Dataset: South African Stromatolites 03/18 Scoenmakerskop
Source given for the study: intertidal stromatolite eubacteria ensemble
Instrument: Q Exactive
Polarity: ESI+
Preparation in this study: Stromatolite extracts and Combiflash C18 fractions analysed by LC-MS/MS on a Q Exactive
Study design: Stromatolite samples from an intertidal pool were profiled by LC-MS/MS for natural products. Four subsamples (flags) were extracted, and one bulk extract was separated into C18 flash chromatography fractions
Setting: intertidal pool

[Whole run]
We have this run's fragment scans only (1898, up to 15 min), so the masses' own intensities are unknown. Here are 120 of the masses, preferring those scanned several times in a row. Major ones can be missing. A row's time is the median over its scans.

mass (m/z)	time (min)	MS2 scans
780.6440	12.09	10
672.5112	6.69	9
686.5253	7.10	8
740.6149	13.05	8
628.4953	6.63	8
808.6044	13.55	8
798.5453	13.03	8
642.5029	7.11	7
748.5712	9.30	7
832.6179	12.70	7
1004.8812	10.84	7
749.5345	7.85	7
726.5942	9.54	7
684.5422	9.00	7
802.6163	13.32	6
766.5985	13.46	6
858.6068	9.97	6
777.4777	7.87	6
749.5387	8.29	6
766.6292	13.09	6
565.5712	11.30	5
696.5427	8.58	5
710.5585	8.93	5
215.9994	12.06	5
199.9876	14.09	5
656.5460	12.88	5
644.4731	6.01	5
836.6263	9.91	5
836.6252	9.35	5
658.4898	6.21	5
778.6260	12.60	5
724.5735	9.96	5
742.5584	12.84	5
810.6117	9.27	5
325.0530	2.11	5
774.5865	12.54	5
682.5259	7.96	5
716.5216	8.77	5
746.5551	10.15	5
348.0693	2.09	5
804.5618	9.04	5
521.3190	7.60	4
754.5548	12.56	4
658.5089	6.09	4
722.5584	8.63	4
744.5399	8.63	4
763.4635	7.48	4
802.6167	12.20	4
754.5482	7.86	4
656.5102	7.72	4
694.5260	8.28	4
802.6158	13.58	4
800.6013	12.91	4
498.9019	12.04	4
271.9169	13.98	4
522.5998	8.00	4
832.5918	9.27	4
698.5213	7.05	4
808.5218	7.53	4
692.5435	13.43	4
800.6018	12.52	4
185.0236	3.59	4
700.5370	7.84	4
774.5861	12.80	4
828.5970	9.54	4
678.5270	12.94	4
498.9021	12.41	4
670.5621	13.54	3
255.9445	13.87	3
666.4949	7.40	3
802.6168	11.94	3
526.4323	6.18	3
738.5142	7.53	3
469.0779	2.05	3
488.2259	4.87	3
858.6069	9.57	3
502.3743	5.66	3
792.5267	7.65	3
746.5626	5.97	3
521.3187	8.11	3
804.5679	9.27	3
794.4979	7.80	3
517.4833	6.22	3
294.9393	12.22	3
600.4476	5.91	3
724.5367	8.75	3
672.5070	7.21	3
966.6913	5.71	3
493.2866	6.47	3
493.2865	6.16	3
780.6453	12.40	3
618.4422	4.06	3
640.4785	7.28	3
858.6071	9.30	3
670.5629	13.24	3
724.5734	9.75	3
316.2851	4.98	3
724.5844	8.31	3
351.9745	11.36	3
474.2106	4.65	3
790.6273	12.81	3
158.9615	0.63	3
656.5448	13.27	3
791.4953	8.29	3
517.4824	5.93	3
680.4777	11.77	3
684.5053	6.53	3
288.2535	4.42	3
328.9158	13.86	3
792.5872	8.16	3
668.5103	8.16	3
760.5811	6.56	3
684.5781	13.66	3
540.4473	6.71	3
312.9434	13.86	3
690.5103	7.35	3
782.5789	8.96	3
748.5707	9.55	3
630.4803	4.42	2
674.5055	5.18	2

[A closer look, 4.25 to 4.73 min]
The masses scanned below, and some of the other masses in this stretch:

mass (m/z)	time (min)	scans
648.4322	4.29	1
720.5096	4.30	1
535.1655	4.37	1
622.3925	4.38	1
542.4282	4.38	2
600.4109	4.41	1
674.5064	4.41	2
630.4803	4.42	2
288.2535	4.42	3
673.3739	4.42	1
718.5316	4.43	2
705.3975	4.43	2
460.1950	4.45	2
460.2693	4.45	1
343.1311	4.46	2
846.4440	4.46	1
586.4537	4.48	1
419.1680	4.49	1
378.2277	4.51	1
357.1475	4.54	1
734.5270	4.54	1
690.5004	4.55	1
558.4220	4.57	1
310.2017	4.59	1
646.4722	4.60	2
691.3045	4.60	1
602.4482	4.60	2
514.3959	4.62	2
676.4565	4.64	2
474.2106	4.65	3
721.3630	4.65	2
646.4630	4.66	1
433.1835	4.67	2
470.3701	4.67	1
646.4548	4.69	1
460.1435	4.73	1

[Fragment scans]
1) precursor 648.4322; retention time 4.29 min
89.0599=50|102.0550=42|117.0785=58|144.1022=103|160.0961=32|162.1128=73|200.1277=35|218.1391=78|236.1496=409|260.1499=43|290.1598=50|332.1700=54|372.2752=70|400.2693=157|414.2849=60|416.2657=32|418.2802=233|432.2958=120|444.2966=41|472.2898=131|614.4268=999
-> Tentative formulas, best first: C33H62NO11+ 0.86. If C33H62NO11+: fragments: 472.2898 C24H42NO8+, 444.2966 C23H42NO7+, 432.2958 C22H42NO7+, 418.2802 C21H40NO7+, 414.2849 C22H40NO6+, 400.2693 C21H38NO6+, 372.2752 C20H38NO5+, 332.1700 C15H26NO7+, 290.1598 C13H24NO6+, 260.1499 C12H22NO5+, 236.1496 C10H22NO5+, 218.1391 C10H20NO4+, 162.1128 C7H16NO3+, 144.1022 C7H14NO2+, 102.0550 C4H8NO2+, 89.0599 C4H9O2+.

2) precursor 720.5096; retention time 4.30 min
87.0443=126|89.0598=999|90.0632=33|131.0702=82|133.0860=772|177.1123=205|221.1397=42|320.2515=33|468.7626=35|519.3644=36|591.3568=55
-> By mass alone: 133.0860 C6H13O3+, 89.0598 C4H9O2+, 87.0443 C4H7O2+.

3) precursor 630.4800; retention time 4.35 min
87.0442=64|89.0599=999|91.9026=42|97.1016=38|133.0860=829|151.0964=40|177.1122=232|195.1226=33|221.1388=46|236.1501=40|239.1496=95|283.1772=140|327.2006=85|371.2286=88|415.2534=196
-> Likely formula C31H64O11 ([M+NH4]+, ion C31H68NO11+).
Possible structures for C31H64O11 [M+NH4]+ (probability): 0.35 CCCCCCCCCCCOCCOCCOCCOCCOCCOCCOCCOCCOCCOCCO; 0.07 CCCCCC(CCCCC)OCCOCCOCCOCCOCCOCCOCCOCCOCCOCCO; 0.58 other
Annotated peaks: 415.2534 = C18H39O10+; 371.2286 = C16H35O9+; 327.2006 = C14H31O8+; 283.1772 = C15H25NO4+•; 239.1496 = C10H23O6+; 221.1388 = C10H21O5+; 177.1122 = C8H17O4+; 151.0964 = C6H15O4+; 133.0860 = C6H13O3+; 89.0599 = C4H9O2+; 87.0442 = C4H7O2+

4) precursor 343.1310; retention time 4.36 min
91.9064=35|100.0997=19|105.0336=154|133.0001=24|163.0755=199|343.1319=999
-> Ion formula probably C18H24KO4+. Another ion of the same compound would help confirm this.
Annotated peaks: 343.1319 = C18H24KO4+ precursor; 163.0755 = C10H11O2+; 105.0336 = C7H5O+

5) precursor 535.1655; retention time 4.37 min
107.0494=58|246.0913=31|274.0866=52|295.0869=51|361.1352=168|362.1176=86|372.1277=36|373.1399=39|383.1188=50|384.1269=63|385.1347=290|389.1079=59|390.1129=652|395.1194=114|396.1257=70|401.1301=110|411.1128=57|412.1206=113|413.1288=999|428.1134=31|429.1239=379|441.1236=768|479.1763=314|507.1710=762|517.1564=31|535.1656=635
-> Likely formula C35H22N2O4 ([M+H]+, ion C35H23N2O4+).
Possible structures for C35H22N2O4 [M+H]+ (probability): 0.14 O=C1C(=Cc2ccc(O)cc2)c2[nH]c3ccccc3c2C1=C1C(=O)C(c2ccc(O)cc2)c2[nH]c3ccccc3c21 (in silico); 0.86 other
Annotated peaks: 535.1656 = C35H23N2O4+ precursor; 507.1710 = C34H23N2O3+; 479.1763 = C33H23N2O2+; 441.1236 = C29H17N2O3+; 429.1239 = C28H17N2O3+; 413.1288 = C28H17N2O2+; 412.1206 = C28H16N2O2+•; 411.1128 = C28H15N2O2+; 401.1301 = C27H17N2O2+; 395.1194 = C28H15N2O+; 390.1129 = C26H16NO3+; 385.1347 = C27H17N2O+; 383.1188 = C27H15N2O+; 362.1176 = C25H16NO2+; 361.1352 = C25H17N2O+; 295.0869 = C20H11N2O+; 274.0866 = C18H12NO2+; 107.0494 = C7H7O+

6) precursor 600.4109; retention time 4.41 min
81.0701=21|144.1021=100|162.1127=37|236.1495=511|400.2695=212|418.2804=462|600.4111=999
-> Tentative formulas, best first: C32H58NO9+ 0.79. If C32H58NO9+: fragments: 418.2804 C21H40NO7+, 400.2695 C21H38NO6+, 236.1495 C10H22NO5+, 162.1127 C7H16NO3+, 81.0701 C6H9+.

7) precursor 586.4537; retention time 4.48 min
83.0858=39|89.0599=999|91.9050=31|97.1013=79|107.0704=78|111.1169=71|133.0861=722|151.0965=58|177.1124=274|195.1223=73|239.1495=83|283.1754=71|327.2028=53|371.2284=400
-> Likely formula C29H60O10 ([M+NH4]+, ion C29H64NO10+).
Annotated peaks: 371.2284 = C16H35O9+; 327.2028 = C14H31O8+; 283.1754 = C12H27O7+; 239.1495 = C10H23O6+; 195.1223 = C8H19O5+; 177.1124 = C8H17O4+; 151.0965 = C6H15O4+; 133.0861 = C6H13O3+; 111.1169 = C8H15+; 107.0704 = C4H11O3+; 97.1013 = C7H13+; 89.0599 = C4H9O2+

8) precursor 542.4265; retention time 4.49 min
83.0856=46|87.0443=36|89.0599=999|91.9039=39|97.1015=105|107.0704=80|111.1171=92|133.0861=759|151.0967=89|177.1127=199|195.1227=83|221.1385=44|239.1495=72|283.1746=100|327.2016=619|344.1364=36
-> Likely formula C27H56O9 ([M+NH4]+, ion C27H60NO9+).
Possible structures for C27H56O9 [M+NH4]+ (probability): 0.13 CCCCCCCCCCCOCCOCCOCCOCCOCCOCCOCCOCCO; 0.87 other
Annotated peaks: 327.2016 = C14H31O8+; 283.1746 = C12H27O7+; 239.1495 = C10H23O6+; 221.1385 = C10H21O5+; 195.1227 = C8H19O5+; 177.1127 = C8H17O4+; 151.0967 = C6H15O4+; 133.0861 = C6H13O3+; 111.1171 = C8H15+; 107.0704 = C4H11O3+; 97.1015 = C7H13+; 89.0599 = C4H9O2+; 83.0856 = C6H11+

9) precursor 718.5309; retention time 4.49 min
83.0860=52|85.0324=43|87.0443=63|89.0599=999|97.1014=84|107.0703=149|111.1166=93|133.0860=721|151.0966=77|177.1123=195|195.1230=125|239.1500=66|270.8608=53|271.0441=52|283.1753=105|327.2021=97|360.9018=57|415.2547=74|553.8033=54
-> Likely formula C35H72O13 ([M+NH4]+, ion C35H76NO13+). Class: Organooxygen compounds.
Possible structures for C35H72O13 [M+NH4]+ (probability): 0.49 CCCCCCCCCCCOCCOCCOCCOCCOCCOCCOCCOCCOCCOCCOCCOCCO; 0.51 other
Annotated peaks: 415.2547 = C18H39O10+; 327.2021 = C14H31O8+; 283.1753 = C12H27O7+; 239.1500 = C10H23O6+; 195.1230 = C8H19O5+; 177.1123 = C8H17O4+; 151.0966 = C6H15O4+; 133.0860 = C6H13O3+; 111.1166 = C8H15+; 107.0703 = C4H11O3+; 97.1014 = C7H13+; 89.0599 = C4H9O2+; 87.0443 = C4H7O2+; 83.0860 = C6H11+

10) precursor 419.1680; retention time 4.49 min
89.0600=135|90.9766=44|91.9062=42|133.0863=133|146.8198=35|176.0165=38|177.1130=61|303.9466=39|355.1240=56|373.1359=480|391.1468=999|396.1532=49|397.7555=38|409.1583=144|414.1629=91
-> By mass alone: 133.0863 C6H13O3+, 89.0600 C4H9O2+.

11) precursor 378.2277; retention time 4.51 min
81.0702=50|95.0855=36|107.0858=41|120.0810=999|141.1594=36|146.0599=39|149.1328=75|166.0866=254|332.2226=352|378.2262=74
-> Likely formula C21H31NO5 ([M+H]+, ion C21H32NO5+). Class: Carboxylic acids and derivatives.
Annotated peaks: 378.2262 = C21H32NO5+ precursor; 332.2226 = C20H30NO3+; 166.0866 = C9H12NO2+; 149.1328 = C11H17+; 120.0810 = C8H10N+; 107.0858 = C8H11+; 81.0702 = C6H9+

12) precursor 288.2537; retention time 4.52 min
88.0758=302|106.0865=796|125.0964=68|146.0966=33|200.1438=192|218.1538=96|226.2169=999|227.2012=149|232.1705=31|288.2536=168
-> [M+H]+ of C16H33NO3; a weak lead is Lauryl diethanolamide, CCCCCCCCCCCC(=O)N(CCO)CCO or something close to it. Class: Fatty Acyls.
Annotated peaks: 288.2536 = C16H34NO3+ precursor; 227.2012 = C14H27O2+; 226.2169 = C14H28NO+; 125.0964 = C8H13O+; 106.0865 = C4H12NO2+; 88.0758 = C4H10NO+

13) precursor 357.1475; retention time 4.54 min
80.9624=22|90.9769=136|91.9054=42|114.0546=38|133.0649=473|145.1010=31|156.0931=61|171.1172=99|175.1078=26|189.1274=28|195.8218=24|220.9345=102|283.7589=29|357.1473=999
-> Tentative formulas, best first: C24H21O3+ 0.12. By mass alone: 171.1172 C13H15+, 145.1010 C11H13+, 114.0546 C5H8NO2+.

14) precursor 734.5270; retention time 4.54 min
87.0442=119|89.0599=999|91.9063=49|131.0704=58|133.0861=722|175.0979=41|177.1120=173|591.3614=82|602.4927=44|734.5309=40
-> Likely formula C35H72O14 ([M+NH4]+, ion C35H76NO14+).
Possible structures for C35H72O14 [M+NH4]+ (probability): 0.14 CC(CO)OCC(C)OCC(C)OCC(C)OCC(C)OCC(C)OCC(C)OCC(C)OCC(C)OCCOCCOCCOCCO (in silico); 0.05 CCCCCCCCCOCCOCCOCCOCCOCCOCCOCCOCCOCCOCCOCCOCCOCCO; 0.81 other
Annotated peaks: 734.5309 = C35H76NO14+ precursor; 591.3614 = C26H55O14+; 177.1120 = C8H17O4+; 133.0861 = C6H13O3+; 131.0704 = C6H11O3+; 89.0599 = C4H9O2+; 87.0442 = C4H7O2+

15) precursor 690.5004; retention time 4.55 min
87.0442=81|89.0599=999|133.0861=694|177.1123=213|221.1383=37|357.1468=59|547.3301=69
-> Likely formula C33H68O13 ([M+NH4]+, ion C33H72NO13+). Class: Organooxygen compounds.
Possible structures for C33H68O13 [M+NH4]+ (probability): 0.53 CCCCCCCCCOCCOCCOCCOCCOCCOCCOCCOCCOCCOCCOCCOCCO; 0.47 other
Annotated peaks: 177.1123 = C8H17O4+; 133.0861 = C6H13O3+; 89.0599 = C4H9O2+; 87.0442 = C4H7O2+

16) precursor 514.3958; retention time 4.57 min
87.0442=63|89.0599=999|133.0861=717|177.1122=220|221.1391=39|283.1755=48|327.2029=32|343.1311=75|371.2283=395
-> [M+NH4]+ of C25H52O9; best candidate, uncertain: CCCCCCCCCOCCOCCOCCOCCOCCOCCOCCOCCO. Class: Organooxygen compounds.
Possible structures for C25H52O9 [M+NH4]+ (probability): 0.61 CCCCCCCCCOCCOCCOCCOCCOCCOCCOCCOCCO; 0.39 other
Annotated peaks: 371.2283 = C16H35O9+; 283.1755 = C12H27O7+; 177.1122 = C8H17O4+; 133.0861 = C6H13O3+; 89.0599 = C4H9O2+; 87.0442 = C4H7O2+

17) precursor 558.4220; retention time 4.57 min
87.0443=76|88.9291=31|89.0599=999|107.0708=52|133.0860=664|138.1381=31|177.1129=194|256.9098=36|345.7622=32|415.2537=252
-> Likely formula C27H56O10 ([M+NH4]+, ion C27H60NO10+). Class: Organooxygen compounds.
Possible structures for C27H56O10 [M+NH4]+ (probability): 0.15 CCCCCCCCCOCCOCCOCCOCCOCCOCCOCCOCCOCCO; 0.06 CCCCCCCC(C)OCCOCCOCCOCCOCCOCCOCCOCCOCCO (in silico); 0.79 other
Annotated peaks: 415.2537 = C18H39O10+; 177.1129 = C8H17O4+; 133.0860 = C6H13O3+; 107.0708 = C4H11O3+; 89.0599 = C4H9O2+; 87.0443 = C4H7O2+

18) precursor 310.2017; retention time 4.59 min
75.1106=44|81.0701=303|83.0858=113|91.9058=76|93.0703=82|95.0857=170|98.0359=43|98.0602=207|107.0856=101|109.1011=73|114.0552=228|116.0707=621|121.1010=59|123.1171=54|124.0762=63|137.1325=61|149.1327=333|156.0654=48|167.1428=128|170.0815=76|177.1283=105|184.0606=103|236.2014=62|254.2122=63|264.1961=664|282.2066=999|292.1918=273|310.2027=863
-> The ion is C17H28NO4+. Class: Carboxylic acids and derivatives.
Annotated peaks: 310.2027 = C17H28NO4+ precursor; 292.1918 = C17H26NO3+; 282.2066 = C16H28NO3+; 264.1961 = C16H26NO2+; 254.2122 = C15H28NO2+; 236.2014 = C15H26NO+; 184.0606 = C8H10NO4+; 177.1283 = C12H17O+; 170.0815 = C8H12NO3+; 167.1428 = C11H19O+; 156.0654 = C7H10NO3+; 149.1327 = C11H17+; 137.1325 = C10H17+; 124.0762 = C7H10NO+; 123.1171 = C9H15+; 121.1010 = C9H13+; 116.0707 = C5H10NO2+; 114.0552 = C5H8NO2+; 109.1011 = C8H13+; 107.0856 = C8H11+; 98.0602 = C5H8NO+; 95.0857 = C7H11+; 93.0703 = C7H9+; 83.0858 = C6H11+; 81.0701 = C6H9+

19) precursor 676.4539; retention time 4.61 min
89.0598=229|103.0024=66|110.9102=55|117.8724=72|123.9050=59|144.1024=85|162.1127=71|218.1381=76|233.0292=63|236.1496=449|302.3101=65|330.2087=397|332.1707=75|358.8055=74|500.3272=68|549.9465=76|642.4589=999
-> Tentative formulas, best first: C33H68NNaO9P+ 0.25. By mass alone: 162.1127 C7H16NO3+, 144.1024 C7H14NO2+, 103.0024 C3H3O4+, 89.0598 C4H9O2+.

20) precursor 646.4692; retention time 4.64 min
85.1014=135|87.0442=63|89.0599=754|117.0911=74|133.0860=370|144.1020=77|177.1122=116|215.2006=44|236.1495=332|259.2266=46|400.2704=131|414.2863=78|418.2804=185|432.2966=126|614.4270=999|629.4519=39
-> Fragments are those of a DGTS or DGTA betaine lipid. Mass fits DGTS 28:5, C38H63NO7, as [M+H]+.
Annotated peaks: 432.2966 = C22H42NO7+; 418.2804 = C21H40NO7+; 414.2863 = C22H40NO6+; 400.2704 = C21H38NO6+; 259.2266 = C15H31O3+; 236.1495 = C10H22NO5+; 215.2006 = C13H27O2+; 144.1020 = C7H14NO2+; 117.0911 = C6H13O2+; 87.0442 = C4H7O2+; 85.1014 = C6H13+

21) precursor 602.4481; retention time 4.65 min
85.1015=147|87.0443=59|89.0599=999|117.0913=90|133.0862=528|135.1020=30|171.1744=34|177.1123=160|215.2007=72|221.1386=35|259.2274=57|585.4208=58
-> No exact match. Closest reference: Polidocanol, CCCCCCCCCCCCOCCOCCOCCOCCOCCOCCOCCOCCOCCO ([M+NH4]+ 600.4681), shifted by +1.9793 (+O -CH2). (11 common, 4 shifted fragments) Ion C29H64NO11+, neutral C29H60O11. The link is tentative.
Annotated peaks: 585.4208 = C29H61O11+; 259.2274 = C15H31O3+; 221.1386 = C10H21O5+; 215.2007 = C13H27O2+; 177.1123 = C8H17O4+; 171.1744 = C11H23O+; 135.1020 = C6H15O3+; 133.0862 = C6H13O3+; 117.0913 = C6H13O2+; 89.0599 = C4H9O2+; 87.0443 = C4H7O2+; 85.1015 = C6H13+

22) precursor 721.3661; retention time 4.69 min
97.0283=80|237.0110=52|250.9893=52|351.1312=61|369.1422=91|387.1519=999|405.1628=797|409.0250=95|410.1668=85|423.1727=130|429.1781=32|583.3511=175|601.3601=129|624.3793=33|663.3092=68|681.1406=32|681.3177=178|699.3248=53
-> Tentative formulas, best first: C45H54O6P+ 0.11.

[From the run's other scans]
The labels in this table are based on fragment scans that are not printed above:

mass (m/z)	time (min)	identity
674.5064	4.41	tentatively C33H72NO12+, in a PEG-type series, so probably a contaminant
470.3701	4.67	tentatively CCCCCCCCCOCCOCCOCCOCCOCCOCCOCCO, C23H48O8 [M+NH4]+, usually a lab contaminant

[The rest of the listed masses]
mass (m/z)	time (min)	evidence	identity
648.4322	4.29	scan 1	unlabelled
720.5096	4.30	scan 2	unlabelled
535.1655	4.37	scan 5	probably C35H22N2O4 [M+H]+
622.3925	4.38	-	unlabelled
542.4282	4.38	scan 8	probably C27H56O9 [M+NH4]+, in a PEG-type series, so probably a contaminant
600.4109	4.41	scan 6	unlabelled
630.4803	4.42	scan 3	probably C31H64O11 [M+NH4]+, in a PEG-type series, so probably a contaminant
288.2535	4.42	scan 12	tentatively Lauryl diethanolamide or an isomer, C16H33NO3 [M+H]+, usually a lab contaminant
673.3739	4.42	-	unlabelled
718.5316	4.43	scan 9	probably C35H72O13 [M+NH4]+, in a PEG-type series, so probably a contaminant
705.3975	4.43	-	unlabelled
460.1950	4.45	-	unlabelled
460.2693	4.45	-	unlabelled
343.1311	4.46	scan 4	tentatively C18H24KO4+
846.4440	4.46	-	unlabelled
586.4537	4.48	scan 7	probably C29H60O10 [M+NH4]+, in a PEG-type series, so probably a contaminant
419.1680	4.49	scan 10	unlabelled
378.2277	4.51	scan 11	probably C21H31NO5 [M+H]+
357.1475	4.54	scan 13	unlabelled
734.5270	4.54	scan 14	probably C35H72O14 [M+NH4]+, in a PEG-type series, so probably a contaminant
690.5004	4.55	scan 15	probably C33H68O13 [M+NH4]+, in a PEG-type series, so probably a contaminant
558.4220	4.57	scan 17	probably C27H56O10 [M+NH4]+, in a PEG-type series, so probably a contaminant
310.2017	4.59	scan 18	C17H28NO4+
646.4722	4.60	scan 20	DGTS 28:5, C38H63NO7 [M+H]+, though it lies in a PEG-type series
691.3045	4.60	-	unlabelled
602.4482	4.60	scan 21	probably C29H60O11 [M+NH4]+, in a PEG-type series, so probably a contaminant
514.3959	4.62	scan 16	tentatively CCCCCCCCCOCCOCCOCCOCCOCCOCCOCCOCCO, C25H52O9 [M+NH4]+, usually a lab contaminant
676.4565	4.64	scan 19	unlabelled
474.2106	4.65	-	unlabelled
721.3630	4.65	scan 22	unlabelled
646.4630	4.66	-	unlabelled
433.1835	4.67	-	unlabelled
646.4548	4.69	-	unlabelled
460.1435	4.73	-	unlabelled